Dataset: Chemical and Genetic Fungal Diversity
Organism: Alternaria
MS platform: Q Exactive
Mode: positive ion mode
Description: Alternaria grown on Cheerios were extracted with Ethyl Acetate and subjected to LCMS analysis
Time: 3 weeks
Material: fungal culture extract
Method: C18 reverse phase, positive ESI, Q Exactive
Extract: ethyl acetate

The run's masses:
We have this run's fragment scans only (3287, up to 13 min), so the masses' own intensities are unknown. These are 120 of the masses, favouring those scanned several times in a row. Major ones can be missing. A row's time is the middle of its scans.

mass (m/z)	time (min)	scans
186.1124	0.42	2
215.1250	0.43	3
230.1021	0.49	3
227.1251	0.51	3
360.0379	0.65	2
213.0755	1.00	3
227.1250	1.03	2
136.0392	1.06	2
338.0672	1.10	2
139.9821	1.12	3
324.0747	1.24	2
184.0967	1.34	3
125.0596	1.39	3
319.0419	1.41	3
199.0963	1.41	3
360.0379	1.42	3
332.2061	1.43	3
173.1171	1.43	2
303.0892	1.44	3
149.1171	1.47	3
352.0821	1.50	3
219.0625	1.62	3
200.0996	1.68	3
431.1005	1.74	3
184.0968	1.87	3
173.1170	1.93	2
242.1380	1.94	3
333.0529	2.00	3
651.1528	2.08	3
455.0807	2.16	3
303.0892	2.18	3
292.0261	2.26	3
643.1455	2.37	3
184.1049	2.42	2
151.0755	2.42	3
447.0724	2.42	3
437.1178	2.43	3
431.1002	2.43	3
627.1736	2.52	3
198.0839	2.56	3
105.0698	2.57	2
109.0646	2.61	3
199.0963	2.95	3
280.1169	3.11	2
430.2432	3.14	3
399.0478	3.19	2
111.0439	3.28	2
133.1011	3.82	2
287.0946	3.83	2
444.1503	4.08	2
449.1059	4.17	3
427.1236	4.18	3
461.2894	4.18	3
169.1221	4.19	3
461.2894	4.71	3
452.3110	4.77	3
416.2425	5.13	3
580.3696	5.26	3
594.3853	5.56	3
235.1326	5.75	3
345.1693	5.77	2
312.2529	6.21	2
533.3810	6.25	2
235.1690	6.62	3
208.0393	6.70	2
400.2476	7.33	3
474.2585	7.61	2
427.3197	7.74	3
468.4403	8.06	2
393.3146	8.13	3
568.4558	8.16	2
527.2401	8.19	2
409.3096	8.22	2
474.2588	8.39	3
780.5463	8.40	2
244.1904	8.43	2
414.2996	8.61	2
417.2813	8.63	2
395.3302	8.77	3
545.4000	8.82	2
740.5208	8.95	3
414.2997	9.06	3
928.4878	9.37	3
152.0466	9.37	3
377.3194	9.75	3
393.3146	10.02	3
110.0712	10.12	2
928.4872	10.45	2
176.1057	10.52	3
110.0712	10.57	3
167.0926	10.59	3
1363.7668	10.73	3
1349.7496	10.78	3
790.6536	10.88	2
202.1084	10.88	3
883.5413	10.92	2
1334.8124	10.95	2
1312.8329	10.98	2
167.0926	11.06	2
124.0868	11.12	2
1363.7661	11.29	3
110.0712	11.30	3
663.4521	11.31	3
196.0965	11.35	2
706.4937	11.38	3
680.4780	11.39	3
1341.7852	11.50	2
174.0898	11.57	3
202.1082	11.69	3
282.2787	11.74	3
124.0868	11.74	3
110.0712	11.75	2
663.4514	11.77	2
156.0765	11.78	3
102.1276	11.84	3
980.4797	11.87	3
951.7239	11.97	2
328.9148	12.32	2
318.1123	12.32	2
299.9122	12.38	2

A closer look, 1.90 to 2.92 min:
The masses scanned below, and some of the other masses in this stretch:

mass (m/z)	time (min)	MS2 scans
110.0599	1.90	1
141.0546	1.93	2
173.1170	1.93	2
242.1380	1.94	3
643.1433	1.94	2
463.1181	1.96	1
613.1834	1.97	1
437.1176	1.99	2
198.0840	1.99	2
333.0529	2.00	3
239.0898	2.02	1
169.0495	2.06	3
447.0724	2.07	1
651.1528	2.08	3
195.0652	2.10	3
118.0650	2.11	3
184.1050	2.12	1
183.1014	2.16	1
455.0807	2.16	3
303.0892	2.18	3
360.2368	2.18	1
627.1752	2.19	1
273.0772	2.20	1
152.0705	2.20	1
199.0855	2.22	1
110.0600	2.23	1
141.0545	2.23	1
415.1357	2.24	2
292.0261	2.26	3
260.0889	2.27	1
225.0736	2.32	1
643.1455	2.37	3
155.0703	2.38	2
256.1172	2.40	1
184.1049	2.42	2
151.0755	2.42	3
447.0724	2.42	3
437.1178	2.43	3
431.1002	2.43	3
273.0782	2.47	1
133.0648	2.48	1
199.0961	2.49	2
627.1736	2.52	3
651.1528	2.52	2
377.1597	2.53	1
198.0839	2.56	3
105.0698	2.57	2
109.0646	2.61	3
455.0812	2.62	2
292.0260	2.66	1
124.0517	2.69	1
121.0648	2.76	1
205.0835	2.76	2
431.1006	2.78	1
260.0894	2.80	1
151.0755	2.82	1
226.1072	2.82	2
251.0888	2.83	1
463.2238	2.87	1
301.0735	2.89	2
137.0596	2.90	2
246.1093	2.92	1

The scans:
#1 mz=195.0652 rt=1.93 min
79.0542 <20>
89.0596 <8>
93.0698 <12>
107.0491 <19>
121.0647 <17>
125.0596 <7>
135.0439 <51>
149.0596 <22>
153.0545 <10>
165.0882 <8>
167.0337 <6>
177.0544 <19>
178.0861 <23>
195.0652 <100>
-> The ion is C10H11O4+. Confidence 1.00.
Fragment ions:
  79.0542: C6H7+
  93.0698: C7H9+
  107.0491: C7H7O+
  121.0647: C8H9O+
  125.0596: C7H9O2+
  135.0439: C8H7O2+
  149.0596: C9H9O2+
  153.0545: C8H9O3+
  167.0337: C8H7O4+
  177.0544: C10H9O3+
  195.0652: precursor

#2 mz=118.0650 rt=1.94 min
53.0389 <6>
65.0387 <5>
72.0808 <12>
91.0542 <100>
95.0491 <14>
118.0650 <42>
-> The ion is C8H8N+. Confidence 1.00.
Fragment ions:
  53.0389: C4H5+
  65.0387: C5H5+
  91.0542: C7H7+
  118.0650: precursor

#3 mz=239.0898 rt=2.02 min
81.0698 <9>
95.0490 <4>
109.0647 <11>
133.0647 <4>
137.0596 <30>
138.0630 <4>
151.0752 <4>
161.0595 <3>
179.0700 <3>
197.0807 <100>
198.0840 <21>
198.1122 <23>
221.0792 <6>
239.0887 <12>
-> Ion C12H15O5+, likely [M+H]+ of C12H14O5; structure open. Confidence 0.93.
Fragment ions:
  81.0698: C6H9+
  109.0647: C7H9O+
  133.0647: C9H9O+
  137.0596: C8H9O2+
  197.0807: C10H13O4+
  239.0887: precursor

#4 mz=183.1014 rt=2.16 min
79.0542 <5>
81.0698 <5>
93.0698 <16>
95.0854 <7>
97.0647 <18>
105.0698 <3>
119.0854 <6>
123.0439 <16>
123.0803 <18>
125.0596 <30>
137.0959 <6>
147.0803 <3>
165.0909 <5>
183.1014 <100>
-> The ion is C10H15O3+. Confidence 1.00.
Fragment ions:
  79.0542: C6H7+
  81.0698: C6H9+
  93.0698: C7H9+
  95.0854: C7H11+
  97.0647: C6H9O+
  105.0698: C8H9+
  119.0854: C9H11+
  123.0439: C7H7O2+
  123.0803: C8H11O+
  125.0596: C7H9O2+
  137.0959: C9H13O+
  147.0803: C10H11O+
  165.0909: C10H13O2+
  183.1014: precursor

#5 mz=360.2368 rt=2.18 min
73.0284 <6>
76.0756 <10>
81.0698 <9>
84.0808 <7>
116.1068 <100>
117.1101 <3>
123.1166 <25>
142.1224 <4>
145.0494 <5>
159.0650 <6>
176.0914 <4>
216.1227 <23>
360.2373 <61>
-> Ion C18H34NO6+, likely [M+H]+ of C18H33NO6; structure open. Confidence 0.95.
Fragment ions:
  73.0284: C3H5O2+
  76.0756: C3H10NO+
  81.0698: C6H9+
  84.0808: C5H10N+
  116.1068: C6H14NO+
  123.1166: C9H15+
  142.1224: C8H16NO+
  145.0494: C6H9O4+
  159.0650: C7H11O4+
  216.1227: C10H18NO4+
  360.2373: precursor

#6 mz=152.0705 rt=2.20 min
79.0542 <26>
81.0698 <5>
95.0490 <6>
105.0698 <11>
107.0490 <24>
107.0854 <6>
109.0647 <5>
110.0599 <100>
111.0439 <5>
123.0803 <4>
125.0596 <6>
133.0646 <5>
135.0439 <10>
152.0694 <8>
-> The ion is C8H10NO2+. Confidence 1.00.
Fragment ions:
  79.0542: C6H7+
  81.0698: C6H9+
  95.0490: C6H7O+
  107.0490: C7H7O+
  109.0647: C7H9O+
  110.0599: C6H8NO+
  111.0439: C6H7O2+
  125.0596: C7H9O2+
  135.0439: C8H7O2+
  152.0694: precursor

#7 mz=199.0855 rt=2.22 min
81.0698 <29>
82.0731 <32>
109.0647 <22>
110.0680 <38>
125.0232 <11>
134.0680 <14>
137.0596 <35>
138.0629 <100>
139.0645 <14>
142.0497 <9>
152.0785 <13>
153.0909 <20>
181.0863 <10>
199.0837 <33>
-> Small ions: 153.0909 C9H13O2+, 142.0497 C6H8NO3+, 137.0596 C8H9O2+, 125.0232 C6H5O3+, 109.0647 C7H9O+, 81.0698 C6H9+.

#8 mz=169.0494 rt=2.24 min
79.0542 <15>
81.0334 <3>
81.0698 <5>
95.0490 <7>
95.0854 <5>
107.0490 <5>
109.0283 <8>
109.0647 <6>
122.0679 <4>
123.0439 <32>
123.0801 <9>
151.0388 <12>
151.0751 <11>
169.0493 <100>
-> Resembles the [M+H]+ spectrum of 2-(hydroxymethyl)benzoic acid (O=C(O)c1ccccc1CO, m/z 153.0546); the precursor differs by +O. (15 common, 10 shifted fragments) Ion C8H9O4+, neutral C8H8O4. The formula is firmer than the structure.
Fragment ions:
  79.0542: C6H7+
  81.0334: C5H5O+
  81.0698: C6H9+
  95.0490: C6H7O+
  107.0490: C7H7O+
  109.0283: C6H5O2+
  123.0439: C7H7O2+
  151.0388: C8H7O3+
  169.0493: precursor

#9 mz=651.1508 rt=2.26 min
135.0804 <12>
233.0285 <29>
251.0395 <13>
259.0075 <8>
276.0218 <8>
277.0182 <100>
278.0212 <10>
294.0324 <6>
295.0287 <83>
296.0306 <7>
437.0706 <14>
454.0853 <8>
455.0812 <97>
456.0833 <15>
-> Ranked ion formulas (unconfirmed): C24H31N2O19+, score 0.41. Small ions: 135.0804 C9H11O+.

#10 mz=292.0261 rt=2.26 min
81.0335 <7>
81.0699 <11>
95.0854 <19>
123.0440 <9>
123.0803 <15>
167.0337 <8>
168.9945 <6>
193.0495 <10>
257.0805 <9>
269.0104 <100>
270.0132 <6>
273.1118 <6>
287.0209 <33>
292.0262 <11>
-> Likely calcium adduct ion: CaC9H15NO5Cl+. Confidence 0.56.

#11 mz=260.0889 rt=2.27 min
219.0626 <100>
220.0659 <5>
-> The ion is C12H15NNaO4+. This ion alone may not settle the call. Confidence 0.94.
Fragment ions:
  219.0626: C10H12NaO4+

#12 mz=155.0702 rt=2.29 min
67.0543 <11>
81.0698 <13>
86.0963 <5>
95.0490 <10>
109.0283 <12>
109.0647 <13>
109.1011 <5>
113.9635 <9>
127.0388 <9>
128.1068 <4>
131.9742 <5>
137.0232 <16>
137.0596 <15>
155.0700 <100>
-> Neutral losses: H2O to 137.0596, CH2O2 to 109.0647, C2H6O to 109.0283, C2H2O3 to 81.0698. Small ions: 137.0596 C8H9O2+, 127.0388 C6H7O3+, 109.0647 C7H9O+, 109.0283 C6H5O2+, 95.0490 C6H7O+, 81.0698 C6H9+, 67.0543 C5H7+.

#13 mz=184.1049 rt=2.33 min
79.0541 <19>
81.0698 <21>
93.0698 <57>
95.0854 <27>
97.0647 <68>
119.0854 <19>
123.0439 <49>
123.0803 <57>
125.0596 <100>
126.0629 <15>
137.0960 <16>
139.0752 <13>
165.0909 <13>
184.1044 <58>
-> Ion C10H15O3+, likely [M+H]+ of C10H14O3; structure open. What was isolated is the M+1 isotope of that ion. Confidence 0.81.

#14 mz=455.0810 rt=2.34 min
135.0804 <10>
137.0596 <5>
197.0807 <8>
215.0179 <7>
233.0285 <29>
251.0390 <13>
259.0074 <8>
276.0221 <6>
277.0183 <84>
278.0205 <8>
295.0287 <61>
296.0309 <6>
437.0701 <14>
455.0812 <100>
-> Neutral losses: H2O to 437.0701. Small ions: 137.0596 C8H9O2+, 135.0804 C9H11O+.

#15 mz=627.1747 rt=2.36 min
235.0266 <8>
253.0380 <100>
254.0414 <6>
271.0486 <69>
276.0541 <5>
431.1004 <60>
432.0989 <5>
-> Ranked ion formulas (unconfirmed): C29H31N4O10S+, score 0.09.

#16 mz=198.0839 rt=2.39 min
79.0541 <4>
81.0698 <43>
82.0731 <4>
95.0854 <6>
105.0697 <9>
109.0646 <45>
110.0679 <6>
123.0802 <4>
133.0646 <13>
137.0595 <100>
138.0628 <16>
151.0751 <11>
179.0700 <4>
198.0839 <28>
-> Ion C10H13O4+, likely [M+H]+ of C10H12O4; structure open. What was isolated is the M+1 isotope of that ion. Confidence 0.87.

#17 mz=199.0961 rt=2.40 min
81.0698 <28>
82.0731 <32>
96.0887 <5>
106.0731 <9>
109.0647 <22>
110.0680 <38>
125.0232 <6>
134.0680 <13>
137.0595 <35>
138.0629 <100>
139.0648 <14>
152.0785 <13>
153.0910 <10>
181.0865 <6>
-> Ion C10H15O4+, likely [M+H]+ of C10H14O4; structure open.

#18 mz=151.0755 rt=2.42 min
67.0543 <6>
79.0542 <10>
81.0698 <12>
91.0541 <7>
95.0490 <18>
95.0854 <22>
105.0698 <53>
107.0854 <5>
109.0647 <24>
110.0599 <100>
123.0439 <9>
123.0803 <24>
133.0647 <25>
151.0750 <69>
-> The ion is C9H11O2+. Confidence 1.00.
Fragment ions:
  67.0543: C5H7+
  79.0542: C6H7+
  81.0698: C6H9+
  91.0541: C7H7+
  95.0490: C6H7O+
  95.0854: C7H11+
  105.0698: C8H9+
  107.0854: C8H11+
  109.0647: C7H9O+
  123.0439: C7H7O2+
  123.0803: C8H11O+
  133.0647: C9H9O+
  151.0750: precursor

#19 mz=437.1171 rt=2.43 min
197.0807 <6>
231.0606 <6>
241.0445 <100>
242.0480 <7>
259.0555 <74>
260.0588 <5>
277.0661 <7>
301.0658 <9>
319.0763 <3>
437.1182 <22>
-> No annotation.

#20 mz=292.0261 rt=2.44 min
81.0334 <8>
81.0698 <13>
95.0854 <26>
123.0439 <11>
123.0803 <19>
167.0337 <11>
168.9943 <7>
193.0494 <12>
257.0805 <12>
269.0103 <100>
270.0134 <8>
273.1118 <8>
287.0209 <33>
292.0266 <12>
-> Likely calcium adduct ion: CaC9H15NO5Cl+. Confidence 0.56.

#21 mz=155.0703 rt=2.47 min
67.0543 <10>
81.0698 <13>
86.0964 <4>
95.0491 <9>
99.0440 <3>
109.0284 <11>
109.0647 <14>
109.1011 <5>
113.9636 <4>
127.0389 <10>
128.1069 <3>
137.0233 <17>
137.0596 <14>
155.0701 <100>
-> Neutral losses: H2O to 137.0596, CH2O2 to 109.0647, C2H6O to 109.0284, C2H2O3 to 81.0698. Small ions: 137.0596 C8H9O2+, 127.0389 C6H7O3+, 109.0647 C7H9O+, 109.0284 C6H5O2+, 99.0440 C5H7O2+, 95.0491 C6H7O+, 81.0698 C6H9+, 67.0543 C5H7+.

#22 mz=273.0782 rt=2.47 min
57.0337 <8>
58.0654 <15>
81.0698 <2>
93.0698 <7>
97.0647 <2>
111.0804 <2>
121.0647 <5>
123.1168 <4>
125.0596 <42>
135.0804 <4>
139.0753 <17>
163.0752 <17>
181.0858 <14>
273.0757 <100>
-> Ranked ion formulas (unconfirmed): C14H14N2O2P+, score 0.52. The first would be C14H13N2O2P as [M+H]+. Small ions: 139.0753 C8H11O2+, 135.0804 C9H11O+, 125.0596 C7H9O2+, 121.0647 C8H9O+, 111.0804 C7H11O+, 97.0647 C6H9O+, 93.0698 C7H9+, 81.0698 C6H9+, 58.0654 C3H8N+, 57.0337 C3H5O+.

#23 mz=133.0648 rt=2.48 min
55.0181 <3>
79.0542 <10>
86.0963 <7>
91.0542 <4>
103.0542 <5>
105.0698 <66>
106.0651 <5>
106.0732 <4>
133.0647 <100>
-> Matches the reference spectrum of cinnamaldehyde. Formula C9H8O, ion [M+H]+, structure C(=CC=O)c1ccccc1.
Fragment ions:
  55.0181: C3H3O+
  79.0542: C6H7+
  91.0542: C7H7+
  103.0542: C8H7+
  105.0698: C8H9+
  133.0647: precursor

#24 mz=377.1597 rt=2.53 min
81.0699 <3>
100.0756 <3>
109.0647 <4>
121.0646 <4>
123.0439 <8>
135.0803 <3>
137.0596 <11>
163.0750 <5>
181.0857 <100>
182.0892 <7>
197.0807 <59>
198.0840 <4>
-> Ion C20H25O7+, likely [M+H]+ of C20H24O7; structure open. Confidence 0.86.
Fragment ions:
  109.0647: C7H9O+
  121.0646: C8H9O+
  123.0439: C7H7O2+
  137.0596: C8H9O2+
  163.0750: C10H11O2+
  181.0857: C10H13O3+
  197.0807: C10H13O4+

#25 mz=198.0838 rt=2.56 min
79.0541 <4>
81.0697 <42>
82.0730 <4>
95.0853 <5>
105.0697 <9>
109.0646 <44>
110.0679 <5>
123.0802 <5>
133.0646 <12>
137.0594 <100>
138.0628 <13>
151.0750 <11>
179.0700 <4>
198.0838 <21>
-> Ion C10H13O4+, likely [M+H]+ of C10H12O4; structure open. What was isolated is the M+1 isotope of that ion. Confidence 0.87.

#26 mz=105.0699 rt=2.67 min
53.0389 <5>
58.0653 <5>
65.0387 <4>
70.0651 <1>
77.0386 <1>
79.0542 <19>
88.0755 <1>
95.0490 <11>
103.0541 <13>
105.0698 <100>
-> The ion is C8H9+.

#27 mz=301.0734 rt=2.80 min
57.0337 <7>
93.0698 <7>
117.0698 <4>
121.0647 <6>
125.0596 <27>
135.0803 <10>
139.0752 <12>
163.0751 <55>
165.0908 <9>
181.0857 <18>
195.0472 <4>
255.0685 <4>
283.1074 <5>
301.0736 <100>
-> Ion C13H17O6S+, likely [M+H]+ of C13H16O6S; structure open. Confidence 0.81.
Fragment ions:
  57.0337: C3H5O+
  93.0698: C7H9+
  117.0698: C9H9+
  121.0647: C8H9O+
  125.0596: C7H9O2+
  135.0803: C9H11O+
  139.0752: C8H11O2+
  163.0751: C10H11O2+
  165.0908: C10H13O2+
  181.0857: C10H13O3+
  195.0472: C10H11O2S+
  255.0685: C12H15O4S+
  301.0736: precursor

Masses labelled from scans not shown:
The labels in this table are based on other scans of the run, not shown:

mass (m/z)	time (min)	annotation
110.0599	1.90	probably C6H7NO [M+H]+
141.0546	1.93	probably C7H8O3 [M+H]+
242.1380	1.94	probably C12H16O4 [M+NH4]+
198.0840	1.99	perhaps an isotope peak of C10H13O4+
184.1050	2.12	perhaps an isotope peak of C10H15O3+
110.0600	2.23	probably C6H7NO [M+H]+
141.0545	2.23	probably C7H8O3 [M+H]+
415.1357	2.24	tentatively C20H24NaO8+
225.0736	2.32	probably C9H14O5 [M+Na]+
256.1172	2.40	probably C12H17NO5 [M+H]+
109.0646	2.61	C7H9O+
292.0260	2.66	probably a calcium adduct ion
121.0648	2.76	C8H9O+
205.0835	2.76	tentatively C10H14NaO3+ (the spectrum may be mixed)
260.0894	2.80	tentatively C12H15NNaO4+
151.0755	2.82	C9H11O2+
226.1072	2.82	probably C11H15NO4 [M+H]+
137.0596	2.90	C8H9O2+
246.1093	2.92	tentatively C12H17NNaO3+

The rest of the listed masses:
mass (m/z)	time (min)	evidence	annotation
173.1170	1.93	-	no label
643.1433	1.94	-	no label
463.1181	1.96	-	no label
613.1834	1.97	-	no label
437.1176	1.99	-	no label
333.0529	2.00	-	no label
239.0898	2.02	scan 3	probably C12H14O5 [M+H]+
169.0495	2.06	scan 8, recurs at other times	probably C8H8O4 [M+H]+ (perhaps background, or a peak's tail)
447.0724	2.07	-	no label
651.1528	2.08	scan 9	no label
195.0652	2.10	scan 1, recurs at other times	C10H11O4+ (perhaps background, or a peak's tail)
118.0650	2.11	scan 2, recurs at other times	C8H8N+ (perhaps background, or a peak's tail)
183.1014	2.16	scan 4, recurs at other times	C10H15O3+ (perhaps background, or a peak's tail)
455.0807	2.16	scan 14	no label
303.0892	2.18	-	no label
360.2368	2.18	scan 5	probably C18H33NO6 [M+H]+
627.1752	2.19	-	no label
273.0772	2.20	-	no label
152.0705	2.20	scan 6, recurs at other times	C8H10NO2+ (perhaps background, or a peak's tail)
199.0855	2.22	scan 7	no label
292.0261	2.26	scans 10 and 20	probably a calcium adduct ion
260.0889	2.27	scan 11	probably C12H15NNaO4+
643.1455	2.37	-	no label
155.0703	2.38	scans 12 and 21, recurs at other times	no label (perhaps background, or a peak's tail)
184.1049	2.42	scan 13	perhaps an isotope peak of C10H15O3+
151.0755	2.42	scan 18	C9H11O2+
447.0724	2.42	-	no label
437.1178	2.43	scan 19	no label
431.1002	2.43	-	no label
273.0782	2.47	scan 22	no label
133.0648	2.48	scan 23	putatively cinnamaldehyde, C9H8O [M+H]+
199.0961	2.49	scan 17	probably C10H14O4 [M+H]+
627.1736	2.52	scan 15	no label
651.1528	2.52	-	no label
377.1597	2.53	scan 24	probably C20H24O7 [M+H]+
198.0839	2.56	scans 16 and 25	perhaps an isotope peak of C10H13O4+
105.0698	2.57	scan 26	probably C8H9+
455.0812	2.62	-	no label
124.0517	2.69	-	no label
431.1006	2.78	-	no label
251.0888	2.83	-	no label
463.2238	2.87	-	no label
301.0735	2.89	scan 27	probably C13H16O6S [M+H]+